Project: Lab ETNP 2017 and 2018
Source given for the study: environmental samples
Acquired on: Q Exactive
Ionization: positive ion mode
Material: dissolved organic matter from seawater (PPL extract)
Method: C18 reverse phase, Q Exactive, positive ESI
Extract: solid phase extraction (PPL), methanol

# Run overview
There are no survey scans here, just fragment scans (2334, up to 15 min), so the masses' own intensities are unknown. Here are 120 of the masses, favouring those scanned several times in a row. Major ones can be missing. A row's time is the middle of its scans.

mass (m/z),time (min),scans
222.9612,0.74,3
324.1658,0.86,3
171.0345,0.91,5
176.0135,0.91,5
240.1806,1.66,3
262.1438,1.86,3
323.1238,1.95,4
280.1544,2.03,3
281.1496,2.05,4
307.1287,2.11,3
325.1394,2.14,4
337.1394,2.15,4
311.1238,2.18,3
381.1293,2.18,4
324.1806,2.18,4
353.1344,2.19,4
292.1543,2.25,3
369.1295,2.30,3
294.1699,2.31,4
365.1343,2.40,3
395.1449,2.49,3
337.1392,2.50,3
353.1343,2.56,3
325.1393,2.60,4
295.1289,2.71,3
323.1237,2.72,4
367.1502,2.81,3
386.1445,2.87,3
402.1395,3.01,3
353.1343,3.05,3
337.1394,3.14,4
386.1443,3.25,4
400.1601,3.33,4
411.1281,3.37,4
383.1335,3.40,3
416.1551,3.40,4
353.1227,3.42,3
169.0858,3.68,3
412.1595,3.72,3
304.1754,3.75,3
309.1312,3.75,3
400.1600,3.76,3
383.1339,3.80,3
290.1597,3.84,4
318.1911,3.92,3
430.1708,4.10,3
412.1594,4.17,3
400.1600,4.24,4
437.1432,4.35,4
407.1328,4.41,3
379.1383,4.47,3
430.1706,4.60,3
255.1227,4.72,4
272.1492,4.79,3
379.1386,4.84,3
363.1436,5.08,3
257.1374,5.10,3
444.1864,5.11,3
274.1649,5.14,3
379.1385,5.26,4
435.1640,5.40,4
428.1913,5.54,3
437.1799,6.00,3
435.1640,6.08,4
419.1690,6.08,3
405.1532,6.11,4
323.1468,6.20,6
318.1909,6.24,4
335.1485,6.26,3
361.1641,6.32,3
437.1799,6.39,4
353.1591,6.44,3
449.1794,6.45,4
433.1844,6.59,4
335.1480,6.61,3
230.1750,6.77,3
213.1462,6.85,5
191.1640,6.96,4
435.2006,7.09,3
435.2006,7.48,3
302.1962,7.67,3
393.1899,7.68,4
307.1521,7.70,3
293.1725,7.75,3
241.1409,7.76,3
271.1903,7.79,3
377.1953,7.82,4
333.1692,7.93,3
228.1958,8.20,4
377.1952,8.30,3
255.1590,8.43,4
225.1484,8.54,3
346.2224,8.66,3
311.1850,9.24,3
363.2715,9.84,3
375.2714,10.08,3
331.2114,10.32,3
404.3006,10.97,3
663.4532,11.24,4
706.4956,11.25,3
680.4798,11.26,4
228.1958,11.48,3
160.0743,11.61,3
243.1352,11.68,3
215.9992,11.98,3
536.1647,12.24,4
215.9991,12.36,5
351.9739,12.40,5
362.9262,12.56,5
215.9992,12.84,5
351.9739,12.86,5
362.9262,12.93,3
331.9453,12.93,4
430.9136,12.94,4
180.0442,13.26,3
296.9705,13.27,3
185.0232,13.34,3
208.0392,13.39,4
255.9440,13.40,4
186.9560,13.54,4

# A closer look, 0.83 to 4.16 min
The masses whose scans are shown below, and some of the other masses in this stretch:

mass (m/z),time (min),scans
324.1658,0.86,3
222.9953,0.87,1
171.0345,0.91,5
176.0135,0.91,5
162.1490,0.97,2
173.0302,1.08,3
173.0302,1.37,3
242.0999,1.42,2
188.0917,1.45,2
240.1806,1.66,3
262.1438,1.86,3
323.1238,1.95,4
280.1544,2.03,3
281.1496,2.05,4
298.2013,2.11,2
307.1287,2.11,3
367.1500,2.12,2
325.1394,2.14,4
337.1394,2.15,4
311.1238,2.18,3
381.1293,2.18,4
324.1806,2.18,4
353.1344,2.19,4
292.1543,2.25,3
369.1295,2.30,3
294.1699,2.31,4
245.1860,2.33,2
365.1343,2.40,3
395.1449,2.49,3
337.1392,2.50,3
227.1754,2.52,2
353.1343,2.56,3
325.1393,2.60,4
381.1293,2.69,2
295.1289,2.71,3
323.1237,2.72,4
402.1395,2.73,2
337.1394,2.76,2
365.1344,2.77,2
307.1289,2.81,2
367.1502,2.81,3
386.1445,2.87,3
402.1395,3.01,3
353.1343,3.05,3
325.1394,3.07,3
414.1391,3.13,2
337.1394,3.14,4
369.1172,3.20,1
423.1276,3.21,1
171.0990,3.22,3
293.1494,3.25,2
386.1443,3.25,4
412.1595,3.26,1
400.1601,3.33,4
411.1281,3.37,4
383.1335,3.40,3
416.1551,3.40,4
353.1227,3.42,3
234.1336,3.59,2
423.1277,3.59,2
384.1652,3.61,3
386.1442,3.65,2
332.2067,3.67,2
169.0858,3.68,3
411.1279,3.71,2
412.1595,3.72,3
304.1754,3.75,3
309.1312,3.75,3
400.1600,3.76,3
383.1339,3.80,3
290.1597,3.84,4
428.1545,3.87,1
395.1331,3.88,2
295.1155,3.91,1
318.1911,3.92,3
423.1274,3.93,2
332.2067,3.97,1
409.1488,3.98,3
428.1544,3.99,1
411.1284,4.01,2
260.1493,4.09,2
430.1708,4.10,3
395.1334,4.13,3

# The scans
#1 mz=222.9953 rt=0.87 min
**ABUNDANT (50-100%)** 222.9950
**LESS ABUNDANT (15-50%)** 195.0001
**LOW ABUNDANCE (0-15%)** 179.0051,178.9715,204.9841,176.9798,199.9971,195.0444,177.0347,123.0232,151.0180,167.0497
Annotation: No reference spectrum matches. Candidate ion formulas, none certain: C8H9NaO2PS+ 0.14. Precursor loses H2O to 204.9841, CO to 195.0001, CO2 to 179.0051.

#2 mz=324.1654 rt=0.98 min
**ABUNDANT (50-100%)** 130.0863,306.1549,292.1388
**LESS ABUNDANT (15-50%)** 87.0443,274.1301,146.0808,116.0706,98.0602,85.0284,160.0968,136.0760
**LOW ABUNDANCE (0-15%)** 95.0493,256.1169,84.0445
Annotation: Ion formula C13H26NO8+; adduct and structure open.

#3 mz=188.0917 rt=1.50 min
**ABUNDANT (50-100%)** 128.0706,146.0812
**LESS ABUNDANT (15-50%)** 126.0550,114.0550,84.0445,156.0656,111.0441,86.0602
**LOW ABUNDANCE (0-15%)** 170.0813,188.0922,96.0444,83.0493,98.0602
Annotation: Fragments: 146.0812 C6H12NO3+, 128.0706 C6H10NO2+, 126.0550 C6H8NO2+, 114.0550 C5H8NO2+. Ion formula C8H14NO4+; adduct and structure open.

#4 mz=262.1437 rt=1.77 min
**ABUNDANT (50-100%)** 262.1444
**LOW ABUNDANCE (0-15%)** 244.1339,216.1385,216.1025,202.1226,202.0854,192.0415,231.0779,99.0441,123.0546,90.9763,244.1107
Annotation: Assigned ions: 244.1339 C15H18NO2+, 216.1385 C14H18NO+, 216.1025 C13H14NO2+, 202.1226 C13H16NO+, 202.0854 C12H12NO2+, 99.0441 C5H7O2+. Ion formula C15H20NO3+; adduct and structure open.

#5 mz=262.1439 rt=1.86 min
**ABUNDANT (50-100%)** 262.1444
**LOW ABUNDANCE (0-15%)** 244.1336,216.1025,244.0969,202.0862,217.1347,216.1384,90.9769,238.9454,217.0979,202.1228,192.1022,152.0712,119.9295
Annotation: Peaks explained: 244.1336 C15H18NO2+, 216.1025 C13H14NO2+. Ion formula C15H20NO3+; adduct and structure open.

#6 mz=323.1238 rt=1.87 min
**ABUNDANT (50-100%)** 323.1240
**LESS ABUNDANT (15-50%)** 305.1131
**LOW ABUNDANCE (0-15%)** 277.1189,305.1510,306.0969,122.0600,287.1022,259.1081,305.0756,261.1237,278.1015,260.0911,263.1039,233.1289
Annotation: Fragments: 305.1131 C15H17N2O5+, 277.1189 C14H17N2O4+. Ion formula C15H19N2O6+; adduct and structure open.

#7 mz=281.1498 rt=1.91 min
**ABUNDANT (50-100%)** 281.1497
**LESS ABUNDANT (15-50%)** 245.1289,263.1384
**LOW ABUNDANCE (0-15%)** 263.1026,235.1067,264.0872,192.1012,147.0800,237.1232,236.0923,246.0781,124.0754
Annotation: Assigned ions: 263.1384 C14H19N2O3+, 245.1289 C14H17N2O2+. Ion formula C14H21N2O4+; adduct and structure open.
Structure candidates for C14H20N2O4 [M+H]+, most likely first: NCCCC(NC(Cc1ccccc1)C(=O)O)C(=O)O (0.16) | 2,5-bis(propylamino)terephthalic acid, CCCNc1cc(C(=O)O)c(NCCC)cc1C(=O)O (0.09) | not listed (0.75)

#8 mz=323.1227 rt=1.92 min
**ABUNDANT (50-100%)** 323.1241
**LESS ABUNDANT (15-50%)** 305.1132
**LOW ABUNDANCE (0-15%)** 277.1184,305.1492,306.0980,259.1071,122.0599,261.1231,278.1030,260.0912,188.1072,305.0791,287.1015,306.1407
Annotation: Fragment formulas: 305.1132 C15H17N2O5+, 277.1184 C14H17N2O4+. Ion formula C15H19N2O6+; adduct and structure open.

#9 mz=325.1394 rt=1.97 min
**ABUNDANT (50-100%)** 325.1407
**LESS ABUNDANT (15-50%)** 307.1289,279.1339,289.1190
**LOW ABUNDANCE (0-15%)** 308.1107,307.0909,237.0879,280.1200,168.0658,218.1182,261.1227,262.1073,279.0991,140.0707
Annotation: Fragment formulas: 307.1289 C15H19N2O5+, 289.1190 C15H17N2O4+, 279.1339 C14H19N2O4+, 237.0879 C11H13N2O4+, 218.1182 C13H16NO2+, 168.0658 C8H10NO3+. Likely formula C15H20N2O6 ([M+H]+, ion C15H21N2O6+).

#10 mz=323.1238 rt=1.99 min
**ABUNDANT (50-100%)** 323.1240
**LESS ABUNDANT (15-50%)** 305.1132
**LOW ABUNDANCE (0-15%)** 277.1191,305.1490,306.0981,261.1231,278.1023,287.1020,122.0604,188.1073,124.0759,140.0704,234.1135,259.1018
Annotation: Assigned product ions: 306.0981 C15H16NO6+, 305.1132 C15H17N2O5+, 287.1020 C15H15N2O4+, 278.1023 C14H16NO5+, 277.1191 C14H17N2O4+, 261.1231 C14H17N2O3+. Ion formula C15H19N2O6+; adduct and structure open.

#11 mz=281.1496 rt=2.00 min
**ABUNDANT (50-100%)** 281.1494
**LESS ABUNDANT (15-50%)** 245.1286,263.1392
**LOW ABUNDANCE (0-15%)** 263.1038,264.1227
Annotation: Assigned product ions: 264.1227 C14H18NO4+, 263.1392 C14H19N2O3+, 245.1286 C14H17N2O2+. Ion formula C14H21N2O4+; adduct and structure open.
Structure candidates for C14H20N2O4 [M+H]+, most likely first: NCCCC(NC(Cc1ccccc1)C(=O)O)C(=O)O (0.16) | 2,5-bis(propylamino)terephthalic acid, CCCNc1cc(C(=O)O)c(NCCC)cc1C(=O)O (0.09) | not listed (0.75)

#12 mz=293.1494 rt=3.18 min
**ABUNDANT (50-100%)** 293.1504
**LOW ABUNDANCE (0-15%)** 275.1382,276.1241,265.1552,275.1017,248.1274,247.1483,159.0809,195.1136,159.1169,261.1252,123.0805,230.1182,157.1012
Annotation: Fragments: 275.1382 C15H19N2O3+, 265.1552 C14H21N2O3+, 248.1274 C14H18NO3+. Ion formula C15H21N2O4+; adduct and structure open.

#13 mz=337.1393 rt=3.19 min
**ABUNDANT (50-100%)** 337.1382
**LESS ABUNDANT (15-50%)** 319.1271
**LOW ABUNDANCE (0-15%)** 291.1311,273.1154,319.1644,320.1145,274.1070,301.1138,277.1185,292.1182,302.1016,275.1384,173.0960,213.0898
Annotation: Assigned ions: 292.1182 C15H18NO5+, 277.1185 C14H17N2O4+, 274.1070 C15H16NO4+. Ion formula probably C16H21N2O6+.

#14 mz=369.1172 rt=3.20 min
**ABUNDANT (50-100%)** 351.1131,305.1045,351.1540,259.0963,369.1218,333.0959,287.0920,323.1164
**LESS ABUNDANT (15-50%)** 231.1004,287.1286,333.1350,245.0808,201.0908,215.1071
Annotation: Assigned ions: 333.0959 C17H17O7+, 287.0920 C16H15O5+, 259.0963 C15H15O4+, 245.0808 C14H13O4+. Ion formula probably C17H21O9+.

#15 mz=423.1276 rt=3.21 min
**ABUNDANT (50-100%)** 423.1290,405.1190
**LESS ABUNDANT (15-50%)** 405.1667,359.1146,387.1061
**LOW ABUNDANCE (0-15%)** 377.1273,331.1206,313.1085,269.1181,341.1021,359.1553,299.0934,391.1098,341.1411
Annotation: Assigned product ions: 405.1190 C20H21O9+, 341.1021 C19H17O6+, 269.1181 C17H17O3+. Likely formula C20H22O10 ([M+H]+, ion C20H23O10+).

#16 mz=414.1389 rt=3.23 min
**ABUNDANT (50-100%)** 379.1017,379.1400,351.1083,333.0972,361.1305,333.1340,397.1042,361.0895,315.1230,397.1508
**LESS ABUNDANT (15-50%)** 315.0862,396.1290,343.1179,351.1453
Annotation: Fragment formulas: 379.1017 C18H19O9+, 351.1083 C17H19O8+. Ion formula C18H24NO10+; adduct and structure open.

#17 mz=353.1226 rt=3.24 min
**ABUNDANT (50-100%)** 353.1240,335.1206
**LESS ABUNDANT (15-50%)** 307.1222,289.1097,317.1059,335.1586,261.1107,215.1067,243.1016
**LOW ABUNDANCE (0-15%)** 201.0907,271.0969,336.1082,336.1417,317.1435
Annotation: Assigned ions: 243.1016 C15H15O3+, 215.1067 C14H15O2+, 201.0907 C13H13O2+. Ion formula probably C17H21O8+.

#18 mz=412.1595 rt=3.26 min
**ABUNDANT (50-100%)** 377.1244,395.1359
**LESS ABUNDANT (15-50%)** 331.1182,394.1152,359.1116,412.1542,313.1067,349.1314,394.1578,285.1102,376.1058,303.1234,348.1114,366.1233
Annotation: Assigned product ions: 359.1116 C19H19O7+, 331.1182 C18H19O6+, 313.1067 C18H17O5+, 303.1234 C17H19O5+. Likely formula C19H22O9 ([M+NH4]+, ion C19H26NO9+).

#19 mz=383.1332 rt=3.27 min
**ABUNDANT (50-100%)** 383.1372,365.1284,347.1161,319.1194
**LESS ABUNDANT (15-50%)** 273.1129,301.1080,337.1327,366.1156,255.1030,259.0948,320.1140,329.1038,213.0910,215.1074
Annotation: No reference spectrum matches. No confident formula.

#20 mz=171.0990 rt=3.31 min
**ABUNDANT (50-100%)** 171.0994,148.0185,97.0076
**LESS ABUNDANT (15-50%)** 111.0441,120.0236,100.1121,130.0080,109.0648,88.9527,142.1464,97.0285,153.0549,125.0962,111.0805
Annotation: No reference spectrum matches. No confident formula. Fragments with one fitting formula: 111.0441 C6H7O2+, 97.0285 C5H5O2+.

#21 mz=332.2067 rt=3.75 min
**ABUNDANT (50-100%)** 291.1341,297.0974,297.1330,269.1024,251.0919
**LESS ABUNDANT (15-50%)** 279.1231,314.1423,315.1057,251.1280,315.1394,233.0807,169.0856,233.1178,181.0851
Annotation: Ion formula C16H30NO6+; adduct and structure open. A better scan would help confirm this.

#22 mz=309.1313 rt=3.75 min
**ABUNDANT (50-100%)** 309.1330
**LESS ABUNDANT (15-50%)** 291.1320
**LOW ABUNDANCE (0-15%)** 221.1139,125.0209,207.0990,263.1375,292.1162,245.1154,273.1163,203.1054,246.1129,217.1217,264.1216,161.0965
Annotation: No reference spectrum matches. No confident formula. Precursor loses CH2O2 + H2O to 245.1154.

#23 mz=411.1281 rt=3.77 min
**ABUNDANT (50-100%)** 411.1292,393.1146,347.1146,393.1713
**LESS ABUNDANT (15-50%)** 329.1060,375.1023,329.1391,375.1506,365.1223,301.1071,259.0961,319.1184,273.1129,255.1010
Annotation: Assigned product ions: 365.1223 C18H21O8+, 301.1071 C17H17O5+, 259.0961 C15H15O4+. Likely formula C19H22O10 ([M+H]+, ion C19H23O10+).

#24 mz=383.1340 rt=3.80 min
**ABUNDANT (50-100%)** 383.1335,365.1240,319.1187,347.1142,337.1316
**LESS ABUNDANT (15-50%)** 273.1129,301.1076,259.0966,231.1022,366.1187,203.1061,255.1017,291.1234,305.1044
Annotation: Fragment formulas: 365.1240 C18H21O8+, 273.1129 C16H17O4+. Likely formula C18H22O9 ([M+H]+, ion C18H23O9+).

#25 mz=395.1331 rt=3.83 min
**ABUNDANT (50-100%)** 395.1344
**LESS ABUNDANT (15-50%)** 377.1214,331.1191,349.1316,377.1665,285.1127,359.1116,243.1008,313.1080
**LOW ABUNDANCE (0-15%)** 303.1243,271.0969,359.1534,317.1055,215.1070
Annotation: Fragments: 359.1116 C19H19O7+, 285.1127 C17H17O4+, 243.1008 C15H15O3+. Likely formula C19H22O9 ([M+H]+, ion C19H23O9+).

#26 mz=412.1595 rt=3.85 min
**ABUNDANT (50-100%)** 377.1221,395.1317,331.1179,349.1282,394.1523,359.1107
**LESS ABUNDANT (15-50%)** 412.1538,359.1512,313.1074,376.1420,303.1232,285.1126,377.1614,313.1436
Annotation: Fragment formulas: 377.1221 C19H21O8+, 331.1179 C18H19O6+. Likely formula C19H22O9 ([M+NH4]+, ion C19H26NO9+).

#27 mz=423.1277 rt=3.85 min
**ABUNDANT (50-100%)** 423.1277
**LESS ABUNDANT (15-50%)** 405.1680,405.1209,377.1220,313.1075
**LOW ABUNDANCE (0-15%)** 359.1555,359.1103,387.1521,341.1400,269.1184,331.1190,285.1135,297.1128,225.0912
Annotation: Ion formula probably C20H23O10+. A better scan would help confirm this.

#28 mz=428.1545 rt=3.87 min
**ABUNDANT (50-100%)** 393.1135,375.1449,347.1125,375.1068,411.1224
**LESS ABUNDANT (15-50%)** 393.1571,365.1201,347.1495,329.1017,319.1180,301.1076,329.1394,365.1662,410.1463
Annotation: Peaks explained: 375.1068 C19H19O8+, 347.1125 C18H19O7+, 329.1017 C18H17O6+. Likely formula C19H22O10 ([M+NH4]+, ion C19H26NO10+).

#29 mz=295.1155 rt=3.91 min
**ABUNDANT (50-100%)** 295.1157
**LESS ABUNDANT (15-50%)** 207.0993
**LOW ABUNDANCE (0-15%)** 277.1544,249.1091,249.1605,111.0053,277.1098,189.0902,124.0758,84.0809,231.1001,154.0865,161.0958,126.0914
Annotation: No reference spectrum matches. No confident formula. Precursor loses CH2O2 to 249.1091, CH2O2 + H2O to 231.1001. Fragments with one fitting formula: 161.0958 C11H13O+, 154.0865 C8H12NO2+, 126.0914 C7H12NO+, 124.0758 C7H10NO+, 84.0809 C5H10N+.

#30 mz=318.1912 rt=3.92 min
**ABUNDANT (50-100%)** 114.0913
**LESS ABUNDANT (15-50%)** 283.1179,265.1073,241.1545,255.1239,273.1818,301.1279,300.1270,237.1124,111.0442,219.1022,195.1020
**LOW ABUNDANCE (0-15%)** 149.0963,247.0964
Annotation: Ion formula probably C15H28NO6+. This ion alone may not settle the call.

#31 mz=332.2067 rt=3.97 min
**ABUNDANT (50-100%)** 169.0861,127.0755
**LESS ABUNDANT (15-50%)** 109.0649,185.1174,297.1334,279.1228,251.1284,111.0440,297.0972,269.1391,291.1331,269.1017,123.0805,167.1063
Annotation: Ion formula probably C16H30NO6+. This ion alone may not settle the call.

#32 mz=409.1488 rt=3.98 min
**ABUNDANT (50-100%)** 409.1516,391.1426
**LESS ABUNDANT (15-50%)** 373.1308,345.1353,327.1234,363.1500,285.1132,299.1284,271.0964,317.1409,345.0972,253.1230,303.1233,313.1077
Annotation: Peaks explained: 327.1234 C19H19O5+, 299.1284 C18H19O4+, 271.0964 C16H15O4+. Ion formula C20H25O9+; adduct and structure open.

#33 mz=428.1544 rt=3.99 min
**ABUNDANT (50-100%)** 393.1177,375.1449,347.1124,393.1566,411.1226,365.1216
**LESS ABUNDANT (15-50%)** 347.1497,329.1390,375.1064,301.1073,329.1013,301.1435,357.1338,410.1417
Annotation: Fragments: 393.1177 C19H21O9+, 347.1124 C18H19O7+. Likely formula C19H22O10 ([M+NH4]+, ion C19H26NO10+).

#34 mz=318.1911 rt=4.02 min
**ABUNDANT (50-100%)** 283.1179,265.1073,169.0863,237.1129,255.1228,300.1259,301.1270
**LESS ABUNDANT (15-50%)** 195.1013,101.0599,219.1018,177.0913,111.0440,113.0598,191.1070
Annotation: Fragment formulas: 237.1129 C13H17O4+, 169.0863 C9H13O3+. Ion formula probably C15H28NO6+.

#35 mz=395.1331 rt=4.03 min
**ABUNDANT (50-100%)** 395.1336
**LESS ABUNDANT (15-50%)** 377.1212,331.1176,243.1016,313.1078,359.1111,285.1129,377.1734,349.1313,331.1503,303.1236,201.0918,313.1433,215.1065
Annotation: Peaks explained: 331.1176 C18H19O6+, 243.1016 C15H15O3+. Likely formula C19H22O9 ([M+H]+, ion C19H23O9+).

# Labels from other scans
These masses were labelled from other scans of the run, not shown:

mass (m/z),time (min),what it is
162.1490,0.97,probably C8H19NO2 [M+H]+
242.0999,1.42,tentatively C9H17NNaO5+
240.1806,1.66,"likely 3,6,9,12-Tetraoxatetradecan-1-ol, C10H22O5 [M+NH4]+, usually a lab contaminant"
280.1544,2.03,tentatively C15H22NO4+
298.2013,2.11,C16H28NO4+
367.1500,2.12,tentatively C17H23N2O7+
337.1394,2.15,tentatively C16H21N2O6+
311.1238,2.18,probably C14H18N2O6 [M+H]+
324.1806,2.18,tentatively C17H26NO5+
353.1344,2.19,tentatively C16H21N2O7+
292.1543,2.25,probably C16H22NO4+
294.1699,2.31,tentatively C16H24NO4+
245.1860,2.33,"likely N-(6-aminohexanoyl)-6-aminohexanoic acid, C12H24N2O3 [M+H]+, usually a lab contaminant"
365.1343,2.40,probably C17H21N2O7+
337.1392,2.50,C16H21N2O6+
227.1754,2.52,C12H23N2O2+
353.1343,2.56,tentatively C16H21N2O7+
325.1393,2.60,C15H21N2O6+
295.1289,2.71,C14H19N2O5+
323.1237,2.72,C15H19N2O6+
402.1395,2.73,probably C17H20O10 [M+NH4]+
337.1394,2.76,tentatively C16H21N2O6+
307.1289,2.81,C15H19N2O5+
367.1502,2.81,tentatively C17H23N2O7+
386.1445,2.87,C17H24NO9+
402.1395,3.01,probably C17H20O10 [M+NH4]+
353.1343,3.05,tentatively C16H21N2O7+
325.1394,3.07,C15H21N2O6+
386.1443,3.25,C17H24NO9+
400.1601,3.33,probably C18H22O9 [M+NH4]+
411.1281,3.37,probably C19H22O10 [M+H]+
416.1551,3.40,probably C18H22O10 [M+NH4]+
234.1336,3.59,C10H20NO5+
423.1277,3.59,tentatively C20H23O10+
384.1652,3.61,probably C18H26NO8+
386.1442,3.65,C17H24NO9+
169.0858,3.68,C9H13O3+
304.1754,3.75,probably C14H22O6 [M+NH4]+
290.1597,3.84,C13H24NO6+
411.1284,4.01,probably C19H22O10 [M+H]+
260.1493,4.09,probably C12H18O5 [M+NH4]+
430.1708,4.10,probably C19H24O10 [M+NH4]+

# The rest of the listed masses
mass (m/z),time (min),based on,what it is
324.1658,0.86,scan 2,C13H26NO8+
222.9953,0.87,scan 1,unknown
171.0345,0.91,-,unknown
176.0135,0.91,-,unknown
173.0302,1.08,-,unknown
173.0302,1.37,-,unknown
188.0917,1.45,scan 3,C8H14NO4+
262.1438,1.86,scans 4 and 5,C15H20NO3+
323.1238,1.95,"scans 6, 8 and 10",C15H19N2O6+
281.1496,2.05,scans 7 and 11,C14H21N2O4+
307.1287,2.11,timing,probably [M+H-H2O]+ of the molecule that gives 325.1394 (C15H20N2O6)
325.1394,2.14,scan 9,probably C15H20N2O6 [M+H]+
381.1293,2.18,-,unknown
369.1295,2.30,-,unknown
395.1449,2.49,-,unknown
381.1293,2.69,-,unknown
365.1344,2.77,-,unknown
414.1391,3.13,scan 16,C18H24NO10+
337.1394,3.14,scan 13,tentatively C16H21N2O6+
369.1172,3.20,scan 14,tentatively C17H21O9+
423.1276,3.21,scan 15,probably C20H22O10 [M+H]+
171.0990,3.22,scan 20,unknown
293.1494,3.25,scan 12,C15H21N2O4+
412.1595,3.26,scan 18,probably C19H22O9 [M+NH4]+
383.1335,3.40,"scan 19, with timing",probably [M+H]+ of the molecule that gives 400.1601 (C18H22O9)
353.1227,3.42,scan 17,tentatively C17H21O8+
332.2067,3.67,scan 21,probably C16H30NO6+
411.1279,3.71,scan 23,probably C19H22O10 [M+H]+
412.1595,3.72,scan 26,probably C19H22O9 [M+NH4]+
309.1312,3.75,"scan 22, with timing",probably [M+Na]+ of the molecule that gives 304.1754 (C14H22O6)
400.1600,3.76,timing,probably [M+NH4]+ of the molecule that gives 383.1339 (C18H22O9)
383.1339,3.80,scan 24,probably C18H22O9 [M+H]+
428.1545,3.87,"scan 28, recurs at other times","probably C19H22O10 [M+NH4]+ (perhaps background, or a peak's tail)"
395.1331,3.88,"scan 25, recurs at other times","probably C19H22O9 [M+H]+ (perhaps background, or a peak's tail)"
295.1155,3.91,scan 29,unknown
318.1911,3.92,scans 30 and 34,tentatively C15H28NO6+
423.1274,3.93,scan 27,tentatively C20H23O10+
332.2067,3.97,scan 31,tentatively C16H30NO6+
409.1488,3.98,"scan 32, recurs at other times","C20H25O9+ (perhaps background, or a peak's tail)"
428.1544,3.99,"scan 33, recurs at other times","probably C19H22O10 [M+NH4]+ (perhaps background, or a peak's tail)"
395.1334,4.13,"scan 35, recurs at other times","probably C19H22O9 [M+H]+ (perhaps background, or a peak's tail)"

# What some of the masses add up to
- At 2.14 min, 2 masses probably come from one molecule, C15H20N2O6: 325.1394 [M+H]+ and 307.1287 [M+H-H2O]+.
- At 3.33 min, 2 masses probably come from one molecule, C18H22O9: 400.1601 [M+NH4]+ and 383.1335 [M+H]+.
- At 3.75 min, 2 masses probably come from one molecule, C14H22O6: 304.1754 [M+NH4]+ and 309.1312 [M+Na]+.
- At 3.80 min, 2 masses probably come from one molecule, C18H22O9: 383.1339 [M+H]+ and 400.1600 [M+NH4]+.